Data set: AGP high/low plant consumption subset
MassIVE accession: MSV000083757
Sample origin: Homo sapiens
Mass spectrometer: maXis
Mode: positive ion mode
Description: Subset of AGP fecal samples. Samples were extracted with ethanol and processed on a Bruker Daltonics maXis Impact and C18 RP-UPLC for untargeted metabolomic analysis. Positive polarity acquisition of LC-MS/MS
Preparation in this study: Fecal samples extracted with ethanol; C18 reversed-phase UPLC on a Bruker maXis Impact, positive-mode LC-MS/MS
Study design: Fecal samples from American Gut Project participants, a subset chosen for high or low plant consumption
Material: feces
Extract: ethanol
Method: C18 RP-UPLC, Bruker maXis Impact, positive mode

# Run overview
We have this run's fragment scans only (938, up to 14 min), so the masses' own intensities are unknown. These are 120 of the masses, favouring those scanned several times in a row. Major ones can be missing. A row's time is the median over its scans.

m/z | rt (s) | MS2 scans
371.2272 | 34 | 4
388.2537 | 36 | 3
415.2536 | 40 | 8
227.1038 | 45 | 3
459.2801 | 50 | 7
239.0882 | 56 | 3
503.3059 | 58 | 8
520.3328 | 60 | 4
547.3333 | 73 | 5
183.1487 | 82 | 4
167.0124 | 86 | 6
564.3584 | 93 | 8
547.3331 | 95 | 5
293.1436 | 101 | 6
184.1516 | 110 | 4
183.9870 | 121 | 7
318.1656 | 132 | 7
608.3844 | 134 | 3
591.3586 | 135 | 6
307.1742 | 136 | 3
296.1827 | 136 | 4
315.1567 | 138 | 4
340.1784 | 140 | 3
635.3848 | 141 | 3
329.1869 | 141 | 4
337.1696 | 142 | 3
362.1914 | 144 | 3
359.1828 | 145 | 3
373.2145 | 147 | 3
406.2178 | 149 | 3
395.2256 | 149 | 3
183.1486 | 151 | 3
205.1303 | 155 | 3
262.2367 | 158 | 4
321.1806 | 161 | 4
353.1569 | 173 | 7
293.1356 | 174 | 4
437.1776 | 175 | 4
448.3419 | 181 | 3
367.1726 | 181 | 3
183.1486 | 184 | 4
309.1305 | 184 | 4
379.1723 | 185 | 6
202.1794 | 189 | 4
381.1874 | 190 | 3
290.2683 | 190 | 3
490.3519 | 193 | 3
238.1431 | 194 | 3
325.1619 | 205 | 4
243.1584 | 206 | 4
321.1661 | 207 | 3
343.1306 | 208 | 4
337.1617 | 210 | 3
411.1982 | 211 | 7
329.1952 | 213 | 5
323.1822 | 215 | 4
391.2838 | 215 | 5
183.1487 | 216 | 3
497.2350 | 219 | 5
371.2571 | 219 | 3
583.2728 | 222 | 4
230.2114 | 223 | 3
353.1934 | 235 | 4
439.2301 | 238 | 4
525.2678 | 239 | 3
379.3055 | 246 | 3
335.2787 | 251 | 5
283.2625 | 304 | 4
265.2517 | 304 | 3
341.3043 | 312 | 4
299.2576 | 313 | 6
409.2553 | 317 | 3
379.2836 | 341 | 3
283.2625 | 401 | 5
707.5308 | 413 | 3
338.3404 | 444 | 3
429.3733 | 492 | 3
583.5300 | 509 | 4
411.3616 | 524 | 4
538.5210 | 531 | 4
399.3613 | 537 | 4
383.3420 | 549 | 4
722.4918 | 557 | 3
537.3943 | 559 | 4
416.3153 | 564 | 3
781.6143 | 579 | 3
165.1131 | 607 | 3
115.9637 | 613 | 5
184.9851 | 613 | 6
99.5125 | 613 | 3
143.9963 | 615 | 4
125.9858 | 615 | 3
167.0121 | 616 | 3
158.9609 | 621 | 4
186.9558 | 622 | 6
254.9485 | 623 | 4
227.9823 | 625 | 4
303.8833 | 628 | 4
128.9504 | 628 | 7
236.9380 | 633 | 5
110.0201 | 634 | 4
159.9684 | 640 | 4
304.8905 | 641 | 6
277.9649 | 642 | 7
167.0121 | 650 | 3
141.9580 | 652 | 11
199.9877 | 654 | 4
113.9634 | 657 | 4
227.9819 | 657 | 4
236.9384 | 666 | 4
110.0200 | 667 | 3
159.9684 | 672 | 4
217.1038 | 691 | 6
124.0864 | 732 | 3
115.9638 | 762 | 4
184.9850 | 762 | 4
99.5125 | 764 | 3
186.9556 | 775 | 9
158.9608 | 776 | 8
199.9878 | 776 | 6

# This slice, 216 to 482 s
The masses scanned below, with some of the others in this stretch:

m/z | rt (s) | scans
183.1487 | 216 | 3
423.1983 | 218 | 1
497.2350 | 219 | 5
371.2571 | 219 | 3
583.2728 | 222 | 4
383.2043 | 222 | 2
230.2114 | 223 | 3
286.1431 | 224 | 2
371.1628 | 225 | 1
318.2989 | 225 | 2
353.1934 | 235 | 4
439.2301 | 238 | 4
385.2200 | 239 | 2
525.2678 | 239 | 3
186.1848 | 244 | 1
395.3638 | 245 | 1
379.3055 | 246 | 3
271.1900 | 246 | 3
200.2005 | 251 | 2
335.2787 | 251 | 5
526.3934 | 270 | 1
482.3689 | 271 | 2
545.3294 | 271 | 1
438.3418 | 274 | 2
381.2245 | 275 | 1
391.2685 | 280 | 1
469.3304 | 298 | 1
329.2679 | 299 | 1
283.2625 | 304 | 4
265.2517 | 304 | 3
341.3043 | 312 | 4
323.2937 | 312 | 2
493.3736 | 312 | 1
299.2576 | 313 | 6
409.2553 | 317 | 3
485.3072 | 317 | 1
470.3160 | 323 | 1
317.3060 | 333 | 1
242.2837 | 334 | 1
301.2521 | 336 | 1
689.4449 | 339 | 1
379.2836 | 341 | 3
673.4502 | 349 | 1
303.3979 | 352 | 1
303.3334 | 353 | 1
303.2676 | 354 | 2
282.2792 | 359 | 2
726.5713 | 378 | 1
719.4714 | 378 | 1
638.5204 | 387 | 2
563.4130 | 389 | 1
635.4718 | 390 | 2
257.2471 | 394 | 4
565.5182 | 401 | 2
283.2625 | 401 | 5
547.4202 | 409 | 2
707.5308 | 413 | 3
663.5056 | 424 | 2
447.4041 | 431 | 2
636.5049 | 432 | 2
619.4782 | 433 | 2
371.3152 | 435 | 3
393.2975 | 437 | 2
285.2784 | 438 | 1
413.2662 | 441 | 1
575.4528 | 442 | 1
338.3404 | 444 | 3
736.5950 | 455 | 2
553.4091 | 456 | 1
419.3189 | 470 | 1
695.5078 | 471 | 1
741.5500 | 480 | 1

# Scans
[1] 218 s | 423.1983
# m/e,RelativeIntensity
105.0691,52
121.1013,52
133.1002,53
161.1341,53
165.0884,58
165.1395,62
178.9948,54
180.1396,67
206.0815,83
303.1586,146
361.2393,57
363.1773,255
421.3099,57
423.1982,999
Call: Tentative composition C20H32NaO8+.

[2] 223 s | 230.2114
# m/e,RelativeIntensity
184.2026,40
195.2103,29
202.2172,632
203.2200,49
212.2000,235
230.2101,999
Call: Likely formula C13H27NO2 ([M+H]+, ion C13H28NO2+).
Fragment ions:
202.2172 C12H28NO+ (CO lost)
212.2000 C13H26NO+ (H2O lost)
230.2101 precursor

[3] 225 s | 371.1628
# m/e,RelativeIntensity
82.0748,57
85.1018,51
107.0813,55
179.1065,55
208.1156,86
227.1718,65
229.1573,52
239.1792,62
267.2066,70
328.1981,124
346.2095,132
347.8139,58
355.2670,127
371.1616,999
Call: Small ions: 107.0813 C3H11N2O2+, 85.1018 C6H13+.

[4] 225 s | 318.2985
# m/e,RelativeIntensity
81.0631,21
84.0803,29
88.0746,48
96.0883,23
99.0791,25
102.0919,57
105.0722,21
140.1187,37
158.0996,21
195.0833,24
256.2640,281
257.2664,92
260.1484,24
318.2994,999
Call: Small ions: 102.0919 C5H12NO+, 88.0746 C4H10NO+, 84.0803 C5H10N+.

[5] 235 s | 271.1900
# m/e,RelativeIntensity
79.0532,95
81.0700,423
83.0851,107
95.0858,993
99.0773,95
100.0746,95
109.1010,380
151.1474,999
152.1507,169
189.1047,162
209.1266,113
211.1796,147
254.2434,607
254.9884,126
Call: Likely formula C15H26O4 ([M+H]+, ion C15H27O4+).
Fragment ions:
79.0532 C6H7+ (C9H20O4 lost)
81.0700 C6H9+ (C9H18O4 lost)
83.0851 C6H11+ (C9H16O4 lost)
95.0858 C7H11+ (C8H16O4 lost)
109.1010 C8H13+ (C7H14O4 lost)
151.1474 C11H19+ (C4H8O4 lost)

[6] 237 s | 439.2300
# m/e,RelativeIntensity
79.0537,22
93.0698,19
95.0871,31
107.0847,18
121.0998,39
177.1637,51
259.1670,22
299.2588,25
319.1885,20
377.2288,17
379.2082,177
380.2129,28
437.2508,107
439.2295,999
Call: Likely formula C21H36O8 ([M+Na]+, ion C21H36NaO8+).
Fragment ions:
79.0537 C6H7+
93.0698 C7H9+
107.0847 C8H11+
177.1637 C13H21+
259.1670 C15H24NaO2+ (C6H12O6 lost)
299.2588 C18H35O3+ (C3HNaO5 lost)
377.2288 C20H34NaO5+ (CH2O3 lost)
379.2082 C19H32NaO6+ (C2H4O2 lost)
439.2295 precursor

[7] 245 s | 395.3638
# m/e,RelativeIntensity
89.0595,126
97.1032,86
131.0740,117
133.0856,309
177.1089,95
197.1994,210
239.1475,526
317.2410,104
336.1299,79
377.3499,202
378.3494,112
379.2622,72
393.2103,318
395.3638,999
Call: Small ions: 89.0595 C4H9O2+. Often a marker: 89.0595 (polyethylene glycol unit); isomers are possible.

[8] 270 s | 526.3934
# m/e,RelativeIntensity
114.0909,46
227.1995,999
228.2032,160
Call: Likely CCCCCCCCCCCC(=O)OCCOCCOCCOCCOCCOCCOCCO or a close isomer (C26H52O9, [M+NH4]+). Likely class: Fatty Acyls.
Fragment ions:
227.1995 C14H27O2+

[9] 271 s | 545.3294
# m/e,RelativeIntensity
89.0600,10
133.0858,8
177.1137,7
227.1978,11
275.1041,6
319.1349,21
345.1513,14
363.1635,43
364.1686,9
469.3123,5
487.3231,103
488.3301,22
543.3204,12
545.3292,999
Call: [M+Na]+ of C26H50O10; a weak lead is CCCCCCCCCCCC(=O)OCCOCCOCCOCCOCCOCCOCC(=O)O or something close to it.
Fragment ions:
89.0600 C4H9O2+
133.0858 C6H13O3+
319.1349 C12H24NaO8+
345.1513 C14H26NaO8+
545.3292 precursor

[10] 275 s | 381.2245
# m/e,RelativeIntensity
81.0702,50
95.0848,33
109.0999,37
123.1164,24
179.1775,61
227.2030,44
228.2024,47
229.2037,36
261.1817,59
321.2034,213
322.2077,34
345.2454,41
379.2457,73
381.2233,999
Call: Composition C19H34NaO6+; not identified further.
Fragment ions:
81.0702 C6H9+
95.0848 C7H11+
123.1164 C9H15+
261.1817 C15H26NaO2+ (C4H8O4 lost)
321.2034 C17H30NaO4+ (C2H4O2 lost)
381.2233 precursor

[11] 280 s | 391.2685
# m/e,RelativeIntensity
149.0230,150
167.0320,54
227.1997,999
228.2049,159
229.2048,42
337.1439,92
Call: Tentative composition C20H39O7+.
Possible structures for C20H38O7 [M+H]+ (probability):
2-[2-[2-(2-dodecanoyloxyethoxy)ethoxy]ethoxy]acetic acid, CCCCCCCCCCCC(=O)OCCOCCOCCOCC(=O)O 21%
CCCCCCCCCCCC(CC(=O)O)OC1OC(C)C(O)C(O)C1O 4%
something else 75%
Fragment ions:
149.0230 C8H5O3+
227.1997 C14H27O2+ (C6H12O5 lost)

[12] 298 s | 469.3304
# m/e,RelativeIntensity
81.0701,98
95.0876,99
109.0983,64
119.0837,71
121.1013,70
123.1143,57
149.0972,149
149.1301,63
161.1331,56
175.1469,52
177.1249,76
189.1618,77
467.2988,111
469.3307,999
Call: Composition C30H45O4+; not identified further.

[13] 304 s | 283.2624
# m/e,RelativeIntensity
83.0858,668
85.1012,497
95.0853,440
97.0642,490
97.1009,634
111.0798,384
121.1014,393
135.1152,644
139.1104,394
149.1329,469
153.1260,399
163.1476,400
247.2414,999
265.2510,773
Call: Composition C18H35O2+; not identified further.
Fragment ions:
83.0858 C6H11+
85.1012 C6H13+ (C12H22O2 lost)
95.0853 C7H11+ (C11H24O2 lost)
97.0642 C6H9O+ (C12H26O lost)
97.1009 C7H13+ (C11H22O2 lost)
111.0798 C7H11O+ (C11H24O lost)
121.1014 C9H13+
149.1329 C11H17+
247.2414 C18H31+ (2 H2O lost)
265.2510 C18H33O+ (H2O lost)

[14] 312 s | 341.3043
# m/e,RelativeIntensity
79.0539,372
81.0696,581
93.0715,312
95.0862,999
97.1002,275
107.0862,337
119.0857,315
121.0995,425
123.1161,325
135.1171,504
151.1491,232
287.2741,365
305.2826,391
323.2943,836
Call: Likely formula C21H40O3 ([M+H]+, ion C21H41O3+).
Possible structures for C21H40O3 [M+H]+ (probability):
henicosa-12,15-diene-1,2,4-triol, CCCCCC=CCC=CCCCCCCCC(O)CC(O)CO 27%
henicosa-12,15-diene-1,2,3-triol, CCCCCC=CCC=CCCCCCCCCC(O)C(O)CO 5%
something else 68%
Fragment ions:
79.0539 C6H7+
81.0696 C6H9+
95.0862 C7H11+
97.1002 C7H13+
107.0862 C8H11+
119.0857 C9H11+
123.1161 C9H15+
135.1171 C10H15+
287.2741 C21H35+ (3 H2O lost)
305.2826 C21H37O+ (2 H2O lost)
323.2943 C21H39O2+ (H2O lost)

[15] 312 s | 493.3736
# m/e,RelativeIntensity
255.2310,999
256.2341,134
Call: [M+H]+ of C26H52O8; a weak lead is CCCCCCCCCCCCCC(=O)OCCOCCOCCOCCOCCOCCO or something close to it.
Fragment ions:
255.2310 C16H31O2+

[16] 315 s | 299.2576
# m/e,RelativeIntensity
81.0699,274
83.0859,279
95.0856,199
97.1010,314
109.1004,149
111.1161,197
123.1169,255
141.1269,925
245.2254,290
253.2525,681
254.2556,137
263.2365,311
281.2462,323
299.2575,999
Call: Composition C18H35O3+; not identified further. Likely class: Fatty Acyls.
Fragment ions:
81.0699 C6H9+
83.0859 C6H11+
95.0856 C7H11+
97.1010 C7H13+
109.1004 C8H13+ (C10H22O3 lost)
111.1161 C8H15+ (C10H20O3 lost)
123.1169 C9H15+ (C9H20O3 lost)
141.1269 C9H17O+ (C9H18O2 lost)
245.2254 C18H29+ (3 H2O lost)
253.2525 C17H33O+ (CH2O2 lost)
263.2365 C18H31O+ (2 H2O lost)
281.2462 C18H33O2+ (H2O lost)
299.2575 precursor

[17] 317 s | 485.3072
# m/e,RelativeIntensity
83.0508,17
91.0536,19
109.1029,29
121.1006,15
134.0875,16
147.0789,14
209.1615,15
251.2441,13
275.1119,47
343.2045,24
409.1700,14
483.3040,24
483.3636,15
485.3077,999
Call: Small ions: 121.1006 C9H13+, 91.0536 C7H7+. Often a marker: 91.0536 (benzyl or tropylium); isomers are possible.

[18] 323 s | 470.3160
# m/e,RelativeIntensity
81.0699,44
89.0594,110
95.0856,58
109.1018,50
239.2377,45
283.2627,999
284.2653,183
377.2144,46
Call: Small ions: 109.1018 C8H13+, 95.0856 C7H11+, 89.0594 C4H9O2+.

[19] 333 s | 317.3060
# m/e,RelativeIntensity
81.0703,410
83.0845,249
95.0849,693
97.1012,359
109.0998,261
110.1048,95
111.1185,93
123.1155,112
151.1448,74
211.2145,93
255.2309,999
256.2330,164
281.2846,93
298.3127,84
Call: Likely formula C19H40O3 ([M+H]+, ion C19H41O3+).
Fragment ions:
81.0703 C6H9+
83.0845 C6H11+
95.0849 C7H11+
97.1012 C7H13+
255.2309 C16H31O2+
281.2846 C19H37O+ (2 H2O lost)

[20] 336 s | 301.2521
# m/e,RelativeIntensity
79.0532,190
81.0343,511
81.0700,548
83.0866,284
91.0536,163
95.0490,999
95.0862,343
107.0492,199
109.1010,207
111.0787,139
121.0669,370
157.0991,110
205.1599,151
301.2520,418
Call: Tentative composition C21H33O+.
Fragment ions:
79.0532 C6H7+
81.0343 C5H5O+
81.0700 C6H9+
91.0536 C7H7+
95.0490 C6H7O+
95.0862 C7H11+
107.0492 C7H7O+ (C14H26 lost)
109.1010 C8H13+ (C13H20O lost)
301.2520 precursor

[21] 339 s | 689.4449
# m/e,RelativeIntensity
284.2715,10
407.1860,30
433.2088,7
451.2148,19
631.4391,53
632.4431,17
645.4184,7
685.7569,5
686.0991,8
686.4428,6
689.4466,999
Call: Likely CCCCCCCCCCCCCCCC(=O)OCCOCCOCCOCCOCCOCCOCCOCCOCC(=O)O or a close isomer (C34H66O12, [M+Na]+).
Fragment ions:
407.1860 C16H32NaO10+
689.4466 precursor

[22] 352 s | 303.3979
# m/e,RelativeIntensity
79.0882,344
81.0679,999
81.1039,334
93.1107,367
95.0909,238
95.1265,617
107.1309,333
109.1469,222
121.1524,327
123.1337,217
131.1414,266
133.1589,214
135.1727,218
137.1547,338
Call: Not annotated.

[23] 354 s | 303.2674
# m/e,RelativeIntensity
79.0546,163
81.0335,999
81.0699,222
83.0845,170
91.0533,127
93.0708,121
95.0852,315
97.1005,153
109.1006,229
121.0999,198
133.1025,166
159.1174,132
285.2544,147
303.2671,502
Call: Composition C21H35O+; not identified further.
Possible structures for C21H34O [M+H]+ (probability):
2-[(8Z,11Z)-heptadeca-8,11-dienyl]furan, CCCCCC=CCC=CCCCCCCCc1ccco1 11%
something else 89%
Fragment ions:
79.0546 C6H7+
81.0335 C5H5O+
81.0699 C6H9+
83.0845 C6H11+
91.0533 C7H7+
95.0852 C7H11+
97.1005 C7H13+
109.1006 C8H13+ (C13H22O lost)
159.1174 C12H15+ (C9H20O lost)
303.2671 precursor

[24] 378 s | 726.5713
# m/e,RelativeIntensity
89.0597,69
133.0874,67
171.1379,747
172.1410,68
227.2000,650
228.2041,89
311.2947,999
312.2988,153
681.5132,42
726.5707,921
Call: Likely formula C38H76O11 ([M+NH4]+, ion C38H80NO11+). Likely class: Fatty Acyls.
Possible structures for C38H76O11 [M+NH4]+ (probability):
CCCCCCCCCCCCCCCCCC(=O)OCCOCCOCCOCCOCCOCCOCCOCCOCCOCC 49%
CCCCCCCCCCCCOCCOCCOCCOCCOCCOCCOCCOCCOCCOC(=O)CCCCCCC 10%
CCCCCCCCC=CCCCCCCCCOCCOCCOCCOCCOCCOCCOCCOCCOCCOCCO 9%
CCCCCCCCCCCC(=O)OCCOCCOCCOCCOCCOCCOCCOCCOCCOCCCCCCCC 3%
something else 29%
Fragment ions:
171.1379 C10H19O2+
227.2000 C14H27O2+
311.2947 C20H39O2+
681.5132 C36H73O11+ (C2H7N lost)
726.5707 precursor

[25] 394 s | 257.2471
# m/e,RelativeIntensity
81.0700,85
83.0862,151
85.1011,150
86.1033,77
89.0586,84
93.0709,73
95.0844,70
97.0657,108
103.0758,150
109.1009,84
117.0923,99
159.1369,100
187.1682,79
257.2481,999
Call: Composition C16H33O2+; not identified further.
Possible structures for C16H32O2 [M+H]+ (probability):
Methyl pentadecanoate, CCCCCCCCCCCCCCC(=O)OC 46%
something else 54%
Fragment ions:
81.0700 C6H9+
83.0862 C6H11+ (C10H22O2 lost)
85.1011 C6H13+ (C10H20O2 lost)
95.0844 C7H11+
103.0758 C5H11O2+ (C11H22 lost)
109.1009 C8H13+
159.1369 C9H19O2+ (C7H14 lost)
187.1682 C11H23O2+ (C5H10 lost)
257.2481 precursor

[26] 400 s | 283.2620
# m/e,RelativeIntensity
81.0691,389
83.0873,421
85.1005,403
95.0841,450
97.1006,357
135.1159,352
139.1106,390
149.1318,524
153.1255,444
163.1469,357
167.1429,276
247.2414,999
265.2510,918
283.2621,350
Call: Composition C18H35O2+; not identified further.
Fragment ions:
81.0691 C6H9+
85.1005 C6H13+ (C12H22O2 lost)
97.1006 C7H13+ (C11H22O2 lost)
135.1159 C10H15+
139.1106 C9H15O+ (C9H20O lost)
149.1318 C11H17+
167.1429 C11H19O+ (C7H16O lost)
247.2414 C18H31+ (2 H2O lost)
265.2510 C18H33O+ (H2O lost)
283.2621 precursor

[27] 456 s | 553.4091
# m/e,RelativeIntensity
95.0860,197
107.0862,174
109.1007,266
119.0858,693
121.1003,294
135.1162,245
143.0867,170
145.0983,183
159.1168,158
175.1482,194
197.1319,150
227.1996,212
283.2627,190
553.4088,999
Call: Small ions: 159.1168 C12H15+, 135.1162 C10H15+, 121.1003 C9H13+, 119.0858 C9H11+, 109.1007 C8H13+, 107.0862 C8H11+, 95.0860 C7H11+.

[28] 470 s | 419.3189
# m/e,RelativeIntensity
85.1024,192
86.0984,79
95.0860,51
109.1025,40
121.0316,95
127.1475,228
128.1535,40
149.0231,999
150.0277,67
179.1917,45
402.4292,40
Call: Small ions: 127.1475 C9H19+, 95.0860 C7H11+. Candidate ion formulas, none certain: C23H47O4S+, score 0.26.

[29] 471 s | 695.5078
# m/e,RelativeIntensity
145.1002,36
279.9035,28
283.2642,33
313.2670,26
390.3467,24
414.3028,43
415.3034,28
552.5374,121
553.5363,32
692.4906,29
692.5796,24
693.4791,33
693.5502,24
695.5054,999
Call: Small ions: 145.1002 C11H13+.

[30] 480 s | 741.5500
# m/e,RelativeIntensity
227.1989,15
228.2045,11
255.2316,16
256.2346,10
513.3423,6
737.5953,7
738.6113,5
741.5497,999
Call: Tentative composition C40H78NaO10+.

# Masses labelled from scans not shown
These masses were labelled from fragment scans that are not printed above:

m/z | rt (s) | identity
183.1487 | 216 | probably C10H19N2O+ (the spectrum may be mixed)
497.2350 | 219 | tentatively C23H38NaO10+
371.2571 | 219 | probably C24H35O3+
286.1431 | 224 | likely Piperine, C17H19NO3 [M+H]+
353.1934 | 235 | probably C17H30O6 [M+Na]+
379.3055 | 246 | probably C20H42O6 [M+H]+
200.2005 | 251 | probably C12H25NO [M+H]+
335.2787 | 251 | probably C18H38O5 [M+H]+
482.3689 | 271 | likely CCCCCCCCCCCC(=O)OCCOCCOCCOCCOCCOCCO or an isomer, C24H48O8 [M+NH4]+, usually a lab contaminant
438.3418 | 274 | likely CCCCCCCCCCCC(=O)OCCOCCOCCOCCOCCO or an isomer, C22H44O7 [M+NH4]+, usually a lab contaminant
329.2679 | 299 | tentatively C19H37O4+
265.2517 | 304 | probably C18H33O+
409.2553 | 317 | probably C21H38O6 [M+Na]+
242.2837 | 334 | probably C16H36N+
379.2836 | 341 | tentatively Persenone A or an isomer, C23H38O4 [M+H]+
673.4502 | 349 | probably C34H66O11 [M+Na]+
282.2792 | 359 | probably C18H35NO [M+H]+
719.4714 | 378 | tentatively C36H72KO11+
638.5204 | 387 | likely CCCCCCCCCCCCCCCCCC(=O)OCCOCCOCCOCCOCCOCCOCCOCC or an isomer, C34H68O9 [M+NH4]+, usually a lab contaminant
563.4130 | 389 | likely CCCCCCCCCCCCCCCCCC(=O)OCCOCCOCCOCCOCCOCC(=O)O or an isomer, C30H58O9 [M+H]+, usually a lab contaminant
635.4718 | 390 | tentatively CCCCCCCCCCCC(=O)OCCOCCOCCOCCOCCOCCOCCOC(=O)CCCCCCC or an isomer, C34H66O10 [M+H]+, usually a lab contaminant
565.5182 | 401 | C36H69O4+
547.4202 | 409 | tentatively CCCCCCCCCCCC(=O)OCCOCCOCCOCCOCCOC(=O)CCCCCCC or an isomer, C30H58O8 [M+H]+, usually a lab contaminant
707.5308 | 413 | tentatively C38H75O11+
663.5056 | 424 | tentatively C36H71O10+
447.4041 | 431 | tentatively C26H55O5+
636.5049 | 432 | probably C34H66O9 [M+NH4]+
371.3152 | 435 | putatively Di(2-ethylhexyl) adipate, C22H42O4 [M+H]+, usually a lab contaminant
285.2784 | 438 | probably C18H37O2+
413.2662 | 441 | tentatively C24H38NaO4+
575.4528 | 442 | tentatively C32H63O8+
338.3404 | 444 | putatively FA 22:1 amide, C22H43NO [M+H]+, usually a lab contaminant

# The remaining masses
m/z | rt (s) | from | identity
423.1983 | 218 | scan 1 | tentatively C20H32NaO8+
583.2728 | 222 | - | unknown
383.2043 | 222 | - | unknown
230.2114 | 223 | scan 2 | probably C13H27NO2 [M+H]+
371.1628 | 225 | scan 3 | unknown
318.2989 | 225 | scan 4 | unknown
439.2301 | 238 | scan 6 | probably C21H36O8 [M+Na]+
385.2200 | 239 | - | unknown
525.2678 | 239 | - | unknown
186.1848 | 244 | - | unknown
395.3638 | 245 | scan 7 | unknown
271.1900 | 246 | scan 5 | probably C15H26O4 [M+H]+
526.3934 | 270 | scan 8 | likely CCCCCCCCCCCC(=O)OCCOCCOCCOCCOCCOCCOCCO or an isomer, C26H52O9 [M+NH4]+, usually a lab contaminant
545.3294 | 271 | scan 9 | tentatively CCCCCCCCCCCC(=O)OCCOCCOCCOCCOCCOCCOCC(=O)O or an isomer, C26H50O10 [M+Na]+, usually a lab contaminant
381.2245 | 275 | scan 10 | C19H34NaO6+
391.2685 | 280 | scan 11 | tentatively C20H39O7+
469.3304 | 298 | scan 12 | probably C30H45O4+
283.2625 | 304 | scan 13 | C18H35O2+
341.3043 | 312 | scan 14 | probably C21H40O3 [M+H]+
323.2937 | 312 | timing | probably [M+H-H2O]+ of the molecule that gives 341.3043 (C21H40O3)
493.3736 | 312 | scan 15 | tentatively CCCCCCCCCCCCCC(=O)OCCOCCOCCOCCOCCOCCO or an isomer, C26H52O8 [M+H]+, usually a lab contaminant
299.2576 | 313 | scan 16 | C18H35O3+
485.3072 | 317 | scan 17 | unknown
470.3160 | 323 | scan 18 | unknown
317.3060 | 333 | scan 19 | probably C19H40O3 [M+H]+
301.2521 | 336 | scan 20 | tentatively C21H33O+
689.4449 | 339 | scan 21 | likely CCCCCCCCCCCCCCCC(=O)OCCOCCOCCOCCOCCOCCOCCOCCOCC(=O)O or an isomer, C34H66O12 [M+Na]+, usually a lab contaminant
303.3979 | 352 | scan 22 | unknown
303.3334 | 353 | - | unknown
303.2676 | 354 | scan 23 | C21H35O+
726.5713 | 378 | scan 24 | probably C38H76O11 [M+NH4]+
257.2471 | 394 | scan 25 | C16H33O2+
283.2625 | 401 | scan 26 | C18H35O2+
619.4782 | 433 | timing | probably [M+H]+ of the molecule that gives 636.5049 (C34H66O9)
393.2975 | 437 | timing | probably [M+Na]+ of the molecule that gives 371.3152 (putatively Di(2-ethylhexyl) adipate), usually a lab contaminant
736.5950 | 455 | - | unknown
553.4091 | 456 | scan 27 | unknown
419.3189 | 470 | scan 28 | unknown
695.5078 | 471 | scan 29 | unknown
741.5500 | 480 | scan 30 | tentatively C40H78NaO10+

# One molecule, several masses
- At 312 s, 2 masses probably come from one molecule, C21H40O3: 341.3043 [M+H]+ and 323.2937 [M+H-H2O]+.
- At 432 s, 2 masses probably come from one molecule, C34H66O9: 636.5049 [M+NH4]+ and 619.4782 [M+H]+.
- At 435 s, 2 masses probably come from one molecule, putatively Di(2-ethylhexyl) adipate (C22H42O4), usually a lab contaminant: 371.3152 [M+H]+ and 393.2975 [M+Na]+.